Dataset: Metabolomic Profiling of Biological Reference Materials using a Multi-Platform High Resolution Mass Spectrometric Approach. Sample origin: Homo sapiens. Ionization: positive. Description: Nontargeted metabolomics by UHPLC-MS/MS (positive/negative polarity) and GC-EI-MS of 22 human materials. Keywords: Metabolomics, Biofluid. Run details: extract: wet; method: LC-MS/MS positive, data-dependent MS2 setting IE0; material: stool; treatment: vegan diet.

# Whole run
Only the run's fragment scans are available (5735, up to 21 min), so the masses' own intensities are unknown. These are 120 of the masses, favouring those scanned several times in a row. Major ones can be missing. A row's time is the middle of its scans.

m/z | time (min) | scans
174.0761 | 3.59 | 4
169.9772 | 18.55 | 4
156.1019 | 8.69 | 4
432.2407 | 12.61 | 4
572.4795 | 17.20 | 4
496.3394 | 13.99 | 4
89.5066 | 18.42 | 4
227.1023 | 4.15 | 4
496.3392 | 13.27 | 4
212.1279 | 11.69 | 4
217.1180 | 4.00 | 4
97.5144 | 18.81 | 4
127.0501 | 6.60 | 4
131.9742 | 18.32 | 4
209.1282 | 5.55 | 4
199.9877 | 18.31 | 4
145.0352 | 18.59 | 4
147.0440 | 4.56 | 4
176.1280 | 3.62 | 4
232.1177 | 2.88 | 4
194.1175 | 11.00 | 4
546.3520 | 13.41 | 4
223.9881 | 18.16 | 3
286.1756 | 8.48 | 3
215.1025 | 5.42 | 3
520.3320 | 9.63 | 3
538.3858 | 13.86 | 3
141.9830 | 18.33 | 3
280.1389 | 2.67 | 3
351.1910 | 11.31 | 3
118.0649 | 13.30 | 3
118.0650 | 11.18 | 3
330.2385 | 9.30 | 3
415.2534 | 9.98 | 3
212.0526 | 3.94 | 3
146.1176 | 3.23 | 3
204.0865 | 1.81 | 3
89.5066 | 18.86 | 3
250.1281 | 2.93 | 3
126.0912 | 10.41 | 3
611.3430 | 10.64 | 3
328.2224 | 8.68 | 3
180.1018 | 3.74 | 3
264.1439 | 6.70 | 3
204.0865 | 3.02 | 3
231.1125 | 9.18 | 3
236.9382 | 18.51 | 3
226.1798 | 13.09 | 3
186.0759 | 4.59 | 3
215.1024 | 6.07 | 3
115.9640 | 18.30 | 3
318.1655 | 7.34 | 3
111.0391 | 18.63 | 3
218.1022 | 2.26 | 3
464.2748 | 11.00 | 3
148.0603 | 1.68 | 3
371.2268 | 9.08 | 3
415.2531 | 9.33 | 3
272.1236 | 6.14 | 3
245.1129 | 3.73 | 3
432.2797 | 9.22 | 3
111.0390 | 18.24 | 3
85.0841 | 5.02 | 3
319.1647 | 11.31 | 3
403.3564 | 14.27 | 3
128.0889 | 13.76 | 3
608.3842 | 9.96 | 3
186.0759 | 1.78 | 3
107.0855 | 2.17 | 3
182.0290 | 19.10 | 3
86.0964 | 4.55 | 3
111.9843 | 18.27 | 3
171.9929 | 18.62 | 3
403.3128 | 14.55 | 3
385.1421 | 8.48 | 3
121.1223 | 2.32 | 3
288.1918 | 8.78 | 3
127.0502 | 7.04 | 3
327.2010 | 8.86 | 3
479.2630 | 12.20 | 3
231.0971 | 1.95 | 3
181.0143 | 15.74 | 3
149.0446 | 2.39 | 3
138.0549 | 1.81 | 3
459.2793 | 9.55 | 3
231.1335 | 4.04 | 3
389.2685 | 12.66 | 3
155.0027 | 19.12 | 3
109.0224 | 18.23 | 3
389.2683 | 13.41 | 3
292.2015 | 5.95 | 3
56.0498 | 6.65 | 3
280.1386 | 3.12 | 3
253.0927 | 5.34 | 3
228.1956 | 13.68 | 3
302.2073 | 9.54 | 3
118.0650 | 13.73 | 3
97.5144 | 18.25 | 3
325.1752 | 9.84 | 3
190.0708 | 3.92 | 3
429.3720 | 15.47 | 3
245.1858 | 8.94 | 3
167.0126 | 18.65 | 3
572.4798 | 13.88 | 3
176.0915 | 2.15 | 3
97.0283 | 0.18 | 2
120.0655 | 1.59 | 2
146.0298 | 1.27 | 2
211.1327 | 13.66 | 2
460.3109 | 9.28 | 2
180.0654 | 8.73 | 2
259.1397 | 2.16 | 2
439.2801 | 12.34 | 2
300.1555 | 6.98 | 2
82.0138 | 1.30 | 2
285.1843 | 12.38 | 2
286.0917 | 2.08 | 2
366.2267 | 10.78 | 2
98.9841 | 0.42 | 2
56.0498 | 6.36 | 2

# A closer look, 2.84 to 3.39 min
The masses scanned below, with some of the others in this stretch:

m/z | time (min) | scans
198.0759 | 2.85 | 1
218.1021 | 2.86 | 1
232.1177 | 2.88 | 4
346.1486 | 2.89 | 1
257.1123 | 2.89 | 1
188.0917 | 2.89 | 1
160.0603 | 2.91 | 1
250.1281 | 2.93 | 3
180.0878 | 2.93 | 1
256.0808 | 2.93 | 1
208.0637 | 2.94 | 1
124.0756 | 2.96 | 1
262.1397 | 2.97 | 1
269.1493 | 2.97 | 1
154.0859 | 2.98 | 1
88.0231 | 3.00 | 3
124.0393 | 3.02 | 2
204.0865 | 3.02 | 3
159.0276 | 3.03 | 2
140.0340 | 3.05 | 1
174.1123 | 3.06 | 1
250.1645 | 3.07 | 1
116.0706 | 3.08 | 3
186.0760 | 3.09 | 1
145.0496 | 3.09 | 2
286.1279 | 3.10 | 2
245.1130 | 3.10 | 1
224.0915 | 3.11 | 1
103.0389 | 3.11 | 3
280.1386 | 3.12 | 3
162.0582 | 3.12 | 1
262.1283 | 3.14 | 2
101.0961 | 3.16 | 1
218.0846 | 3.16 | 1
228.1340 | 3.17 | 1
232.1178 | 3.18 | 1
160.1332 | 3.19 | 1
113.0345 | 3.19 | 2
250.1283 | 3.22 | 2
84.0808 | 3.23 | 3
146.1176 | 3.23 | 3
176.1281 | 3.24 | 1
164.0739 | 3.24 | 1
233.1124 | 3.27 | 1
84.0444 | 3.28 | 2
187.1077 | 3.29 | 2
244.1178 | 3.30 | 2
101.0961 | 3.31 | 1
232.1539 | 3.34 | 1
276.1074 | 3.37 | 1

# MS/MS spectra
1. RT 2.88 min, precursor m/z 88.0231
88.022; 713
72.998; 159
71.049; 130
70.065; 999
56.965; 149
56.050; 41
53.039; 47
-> No formula scored well. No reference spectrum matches.

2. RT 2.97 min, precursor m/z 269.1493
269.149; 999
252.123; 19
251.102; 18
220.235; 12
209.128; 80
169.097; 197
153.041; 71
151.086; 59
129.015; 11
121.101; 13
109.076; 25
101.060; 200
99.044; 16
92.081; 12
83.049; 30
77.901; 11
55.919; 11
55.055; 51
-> Ion formula probably C13H21N2O4+. The call may need more than this one scan. (p = 0.58).
Peak formulas, by exact mass:
55.055 C4H7+
83.049 C5H7O+
99.044 C5H7O2+
101.060 C5H9O2+
109.076 C6H9N2+
121.101 C9H13+
151.086 C8H11N2O+
169.097 C8H13N2O2+
209.128 C11H17N2O2+
252.123 C13H18NO4+
269.149 C13H21N2O4+ precursor

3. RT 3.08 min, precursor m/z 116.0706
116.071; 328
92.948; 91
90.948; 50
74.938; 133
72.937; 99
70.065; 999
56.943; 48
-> Composition C5H10NO2+; not identified further. (p = 1.00).
Peak formulas, by exact mass:
70.065 C4H8N+
116.071 C5H10NO2+ precursor
Ranked candidates for C5H9NO2 [M+H]+:
0.41 Proline, O=C(O)C1CCCN1
0.59 not listed

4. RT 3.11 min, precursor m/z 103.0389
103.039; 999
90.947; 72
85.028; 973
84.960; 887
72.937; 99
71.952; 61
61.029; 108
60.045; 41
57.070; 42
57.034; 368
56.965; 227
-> Likely formula C4H6O3 ([M+H]+, ion C4H7O3+). (p = 0.99).
Peak formulas, by exact mass:
57.034 C3H5O+
61.029 C2H5O2+
85.028 C4H5O2+
103.039 C4H7O3+ precursor
Ranked candidates for C4H6O3 [M+H]+:
0.09 Acetoacetic acid, CC(=O)CC(=O)O
0.06 O=C1CC(O)CO1
0.05 3,4-dihydroxybut-3-en-2-one, CC(=O)C(O)=CO
0.80 not listed

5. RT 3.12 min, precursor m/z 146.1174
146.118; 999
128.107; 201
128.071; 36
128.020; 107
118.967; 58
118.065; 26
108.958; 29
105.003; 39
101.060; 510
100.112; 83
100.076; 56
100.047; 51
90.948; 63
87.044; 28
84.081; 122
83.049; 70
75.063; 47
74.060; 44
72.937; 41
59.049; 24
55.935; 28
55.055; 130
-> Composition C7H16NO2+; not identified further. (p = 1.00).
Peak formulas, by exact mass:
55.055 C4H7+
59.049 C3H7O+
74.060 C3H8NO+
83.049 C5H7O+
84.081 C5H10N+
87.044 C4H7O2+
100.076 C5H10NO+
100.112 C6H14N+
101.060 C5H9O2+
128.107 C7H14NO+
146.118 C7H16NO2+ precursor

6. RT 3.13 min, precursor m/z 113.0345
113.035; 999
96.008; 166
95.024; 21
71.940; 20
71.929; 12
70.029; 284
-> Putatively Uracil (C4H4N2O2, [M+H]+): O=c1cc[nH]c(=O)[nH]1. Class: Organoheterocyclic compounds / Diazines.
Peak formulas, by exact mass:
70.029 C3H4NO+
95.024 C4H3N2O+
96.008 C4H2NO2+
113.035 C4H5N2O2+ precursor

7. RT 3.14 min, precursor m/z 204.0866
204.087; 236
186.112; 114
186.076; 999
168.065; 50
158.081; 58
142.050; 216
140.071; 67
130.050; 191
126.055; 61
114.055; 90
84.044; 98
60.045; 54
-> Composition C8H14NO5+; not identified further. (p = 1.00). Class: Carboxylic acids and derivatives.
Peak formulas, by exact mass:
60.045 C2H6NO+
84.044 C4H6NO+
114.055 C5H8NO2+
126.055 C6H8NO2+
130.050 C5H8NO3+
140.071 C7H10NO2+
142.050 C6H8NO3+
158.081 C7H12NO3+
168.065 C8H10NO3+
186.076 C8H12NO4+
204.087 C8H14NO5+ precursor

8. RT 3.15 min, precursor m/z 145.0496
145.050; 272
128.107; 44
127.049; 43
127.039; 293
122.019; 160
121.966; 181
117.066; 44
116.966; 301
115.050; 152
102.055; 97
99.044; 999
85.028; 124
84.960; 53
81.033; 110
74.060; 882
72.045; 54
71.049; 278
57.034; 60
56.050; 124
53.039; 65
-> Composition C6H9O4+; not identified further. (p = 1.00).
Peak formulas, by exact mass:
53.039 C4H5+
57.034 C3H5O+
71.049 C4H7O+
81.033 C5H5O+
85.028 C4H5O2+
99.044 C5H7O2+
127.039 C6H7O3+
145.050 C6H9O4+ precursor

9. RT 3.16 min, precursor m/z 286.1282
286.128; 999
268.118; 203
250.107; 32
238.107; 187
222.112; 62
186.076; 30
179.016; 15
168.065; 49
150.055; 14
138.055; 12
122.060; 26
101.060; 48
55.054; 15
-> C13H20NO6+ fits the precursor's mass; [M+H]+ of C13H19NO6. Structure not assigned.
Peak formulas, by exact mass:
55.054 C4H7+
101.060 C5H9O2+
122.060 C7H8NO+
138.055 C7H8NO2+
150.055 C8H8NO2+
168.065 C8H10NO3+
186.076 C8H12NO4+
222.112 C12H16NO3+
238.107 C12H16NO4+
250.107 C13H16NO4+
268.118 C13H18NO5+
286.128 C13H20NO6+ precursor

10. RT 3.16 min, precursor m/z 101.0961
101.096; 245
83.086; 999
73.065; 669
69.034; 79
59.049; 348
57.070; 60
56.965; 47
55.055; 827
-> Likely formula C6H12O ([M+H]+, ion C6H13O+). (p = 0.79).
Peak formulas, by exact mass:
55.055 C4H7+
57.070 C4H9+
59.049 C3H7O+
73.065 C4H9O+
83.086 C6H11+
101.096 C6H13O+ precursor

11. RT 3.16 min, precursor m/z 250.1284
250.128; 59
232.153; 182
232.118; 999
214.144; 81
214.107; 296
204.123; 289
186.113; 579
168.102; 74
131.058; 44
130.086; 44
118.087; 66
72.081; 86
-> Composition C10H20NO6+; not identified further. This ion alone may not settle the call. (p = 0.96).
Peak formulas, by exact mass:
72.081 C4H10N+
118.087 C5H12NO2+
130.086 C6H12NO2+
168.102 C9H14NO2+
186.113 C9H16NO3+
204.123 C9H18NO4+
214.107 C10H16NO4+
232.118 C10H18NO5+
250.128 C10H20NO6+ precursor

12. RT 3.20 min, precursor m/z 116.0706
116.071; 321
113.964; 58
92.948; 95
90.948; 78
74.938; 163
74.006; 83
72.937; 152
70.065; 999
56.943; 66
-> Composition C5H10NO2+; not identified further. May be an in-source fragment. (p = 1.00).
Peak formulas, by exact mass:
70.065 C4H8N+
116.071 C5H10NO2+ precursor

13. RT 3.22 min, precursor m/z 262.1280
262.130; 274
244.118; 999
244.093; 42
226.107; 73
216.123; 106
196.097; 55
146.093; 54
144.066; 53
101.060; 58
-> Composition C11H20NO6+; not identified further. (p = 0.99).
Peak formulas, by exact mass:
101.060 C5H9O2+
144.066 C6H10NO3+
196.097 C10H14NO3+
216.123 C10H18NO4+
226.107 C11H16NO4+
244.118 C11H18NO5+
262.130 C11H20NO6+ precursor

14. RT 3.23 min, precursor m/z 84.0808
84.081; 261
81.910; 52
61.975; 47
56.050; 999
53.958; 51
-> Likely formula C5H9N ([M+H]+, ion C5H10N+). (p = 0.96).
Peak formulas, by exact mass:
56.050 C3H6N+
84.081 C5H10N+ precursor
Ranked candidates for C5H9N [M+H]+:
0.11 2-Methylbutyronitrile, CCC(C)C#N
0.04 1-methyl-1-azaspiro[2.2]pentane, CN1CC12CC2
0.85 not listed

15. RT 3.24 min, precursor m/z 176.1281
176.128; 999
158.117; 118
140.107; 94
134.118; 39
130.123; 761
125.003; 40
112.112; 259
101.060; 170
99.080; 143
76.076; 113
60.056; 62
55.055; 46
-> Level 3: related to the [M+H]+ ion of a known compound, CC(CO)NC(C)(C)C(=O)O, with +CH2 (+14.0157 Da). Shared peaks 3, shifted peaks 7. So [M+H]+ of C8H17NO3. The formula is firmer than the structure.
Peak formulas, by exact mass:
76.076 C3H10NO+
101.060 C5H9O2+
112.112 C7H14N+
130.123 C7H16NO+
140.107 C8H14NO+
158.117 C8H16NO2+
176.128 C8H18NO3+ precursor

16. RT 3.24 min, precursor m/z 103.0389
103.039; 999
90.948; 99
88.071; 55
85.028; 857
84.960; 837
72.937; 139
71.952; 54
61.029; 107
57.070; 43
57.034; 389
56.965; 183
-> Likely formula C4H6O3 ([M+H]+, ion C4H7O3+). (p = 0.99).
Peak formulas, by exact mass:
57.034 C3H5O+
61.029 C2H5O2+
85.028 C4H5O2+
103.039 C4H7O3+ precursor
Ranked candidates for C4H6O3 [M+H]+:
0.09 Acetoacetic acid, CC(=O)CC(=O)O
0.06 O=C1CC(O)CO1
0.05 3,4-dihydroxybut-3-en-2-one, CC(=O)C(O)=CO
0.80 not listed

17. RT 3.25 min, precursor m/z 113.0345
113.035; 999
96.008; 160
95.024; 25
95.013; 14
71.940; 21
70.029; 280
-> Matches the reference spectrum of Uracil. Formula C4H4N2O2, ion [M+H]+, structure O=c1cc[nH]c(=O)[nH]1. Class: Organoheterocyclic compounds > Diazines.
Peak formulas, by exact mass:
70.029 C3H4NO+
95.024 C4H3N2O+
96.008 C4H2NO2+
113.035 C4H5N2O2+ precursor

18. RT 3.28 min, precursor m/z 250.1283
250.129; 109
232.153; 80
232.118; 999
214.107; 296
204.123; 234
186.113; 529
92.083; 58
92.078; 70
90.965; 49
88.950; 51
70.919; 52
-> Likely formula C10H19NO6 ([M+H]+, ion C10H20NO6+). (p = 0.89).
Peak formulas, by exact mass:
186.113 C9H16NO3+
204.123 C9H18NO4+
214.107 C10H16NO4+
232.118 C10H18NO5+
250.129 C10H20NO6+ precursor
Ranked candidates for C10H19NO6 [M+H]+:
0.13 O=C(O)CCCCNCC(=O)C(O)C(O)CO (in silico)
0.05 O=C(O)CCCCNCC1(O)OCC(O)C1O
0.82 not listed

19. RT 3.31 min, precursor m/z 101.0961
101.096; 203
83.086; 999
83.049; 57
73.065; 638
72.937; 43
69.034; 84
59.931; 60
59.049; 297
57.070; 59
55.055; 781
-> Likely formula C6H12O ([M+H]+, ion C6H13O+). (p = 0.79).
Peak formulas, by exact mass:
55.055 C4H7+
57.070 C4H9+
59.049 C3H7O+
73.065 C4H9O+
83.086 C6H11+
101.096 C6H13O+ precursor

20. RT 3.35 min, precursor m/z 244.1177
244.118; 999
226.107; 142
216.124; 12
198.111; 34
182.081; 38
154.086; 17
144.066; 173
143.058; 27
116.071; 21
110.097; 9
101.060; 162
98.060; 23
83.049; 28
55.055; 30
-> Composition C11H18NO5+; not identified further. (p = 0.99). Class: Carboxylic acids and derivatives.
Peak formulas, by exact mass:
55.055 C4H7+
83.049 C5H7O+
98.060 C5H8NO+
101.060 C5H9O2+
110.097 C7H12N+
116.071 C5H10NO2+
144.066 C6H10NO3+
154.086 C8H12NO2+
182.081 C9H12NO3+
216.124 C10H18NO4+
226.107 C11H16NO4+
244.118 C11H18NO5+ precursor

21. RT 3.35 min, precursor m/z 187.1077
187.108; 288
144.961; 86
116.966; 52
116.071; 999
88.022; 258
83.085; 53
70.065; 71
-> Likely formula C8H14N2O3 ([M+H]+, ion C8H15N2O3+). (p = 0.93). Class: Carboxylic acids and derivatives.
Peak formulas, by exact mass:
70.065 C4H8N+
83.085 C6H11+
116.071 C5H10NO2+
187.108 C8H15N2O3+ precursor
Ranked candidates for C8H14N2O3 [M+H]+:
0.44 Alanyl-proline, CC(N)C(=O)N1CCCC1C(=O)O
0.09 1-[2-(methylamino)acetyl]pyrrolidine-2-carboxylic acid, CNCC(=O)N1CCCC1C(=O)O
0.47 not listed

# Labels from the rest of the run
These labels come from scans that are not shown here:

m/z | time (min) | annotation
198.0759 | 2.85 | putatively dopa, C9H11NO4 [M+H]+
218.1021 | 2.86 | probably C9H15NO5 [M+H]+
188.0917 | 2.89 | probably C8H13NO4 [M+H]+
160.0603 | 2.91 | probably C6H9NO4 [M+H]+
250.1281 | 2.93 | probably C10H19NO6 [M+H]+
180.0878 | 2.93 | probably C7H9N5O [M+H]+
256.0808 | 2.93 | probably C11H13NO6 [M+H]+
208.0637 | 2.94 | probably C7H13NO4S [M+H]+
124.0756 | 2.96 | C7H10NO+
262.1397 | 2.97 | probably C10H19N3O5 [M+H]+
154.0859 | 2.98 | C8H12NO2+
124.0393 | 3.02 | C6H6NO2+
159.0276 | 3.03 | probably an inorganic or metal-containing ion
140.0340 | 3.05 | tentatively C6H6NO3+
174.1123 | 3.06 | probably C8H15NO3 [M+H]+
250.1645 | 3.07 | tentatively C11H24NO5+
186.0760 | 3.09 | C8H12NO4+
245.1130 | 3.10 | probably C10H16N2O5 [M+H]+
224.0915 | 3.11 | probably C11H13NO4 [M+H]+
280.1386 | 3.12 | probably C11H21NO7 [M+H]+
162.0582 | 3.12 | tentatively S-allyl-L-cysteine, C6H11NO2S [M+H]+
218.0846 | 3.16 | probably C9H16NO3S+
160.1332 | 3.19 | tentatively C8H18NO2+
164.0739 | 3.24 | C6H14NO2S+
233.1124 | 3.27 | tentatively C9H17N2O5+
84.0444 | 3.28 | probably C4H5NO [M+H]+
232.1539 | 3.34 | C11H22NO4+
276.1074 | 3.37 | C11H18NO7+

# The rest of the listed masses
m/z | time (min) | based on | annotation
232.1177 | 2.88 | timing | probably [M+H-H2O]+ of the molecule that gives 250.1281 (C10H19NO6)
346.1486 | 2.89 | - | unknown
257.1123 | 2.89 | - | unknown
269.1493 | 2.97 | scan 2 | tentatively C13H21N2O4+
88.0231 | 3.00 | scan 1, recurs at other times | unknown (perhaps background, or a peak's tail)
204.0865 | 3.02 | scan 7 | C8H14NO5+
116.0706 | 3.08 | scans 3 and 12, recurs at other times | C5H10NO2+ (perhaps background, or a peak's tail)
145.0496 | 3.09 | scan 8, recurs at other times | C6H9O4+ (perhaps background, or a peak's tail)
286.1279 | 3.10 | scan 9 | probably C13H19NO6 [M+H]+
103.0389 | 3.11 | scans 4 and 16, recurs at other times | probably C4H6O3 [M+H]+ (perhaps background, or a peak's tail)
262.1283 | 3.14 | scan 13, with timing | probably [M+H-H2O]+ of the molecule that gives 280.1386 (C11H21NO7)
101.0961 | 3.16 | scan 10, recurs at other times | probably C6H12O [M+H]+ (perhaps background, or a peak's tail)
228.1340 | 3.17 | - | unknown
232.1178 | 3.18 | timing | probably [M+H-H2O]+ of the molecule that gives 250.1283 (C10H19NO6)
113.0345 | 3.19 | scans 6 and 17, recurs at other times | putatively Uracil, C4H4N2O2 [M+H]+ (perhaps background, or a peak's tail)
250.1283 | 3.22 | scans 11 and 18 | probably C10H19NO6 [M+H]+
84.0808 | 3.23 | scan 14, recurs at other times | probably C5H9N [M+H]+ (perhaps background, or a peak's tail)
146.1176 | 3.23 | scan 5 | C7H16NO2+
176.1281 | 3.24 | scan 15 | probably C8H17NO3 [M+H]+
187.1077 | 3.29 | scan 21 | probably C8H14N2O3 [M+H]+
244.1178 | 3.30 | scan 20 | C11H18NO5+
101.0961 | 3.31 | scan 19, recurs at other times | probably C6H12O [M+H]+ (perhaps background, or a peak's tail)

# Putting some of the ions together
- At 2.93 min, 2 masses probably come from one molecule, C10H19NO6: 250.1281 [M+H]+ and 232.1177 [M+H-H2O]+.
- At 3.12 min, 2 masses probably come from one molecule, C11H21NO7: 280.1386 [M+H]+ and 262.1283 [M+H-H2O]+.
- At 3.22 min, 2 masses probably come from one molecule, C10H19NO6: 250.1283 [M+H]+ and 232.1178 [M+H-H2O]+.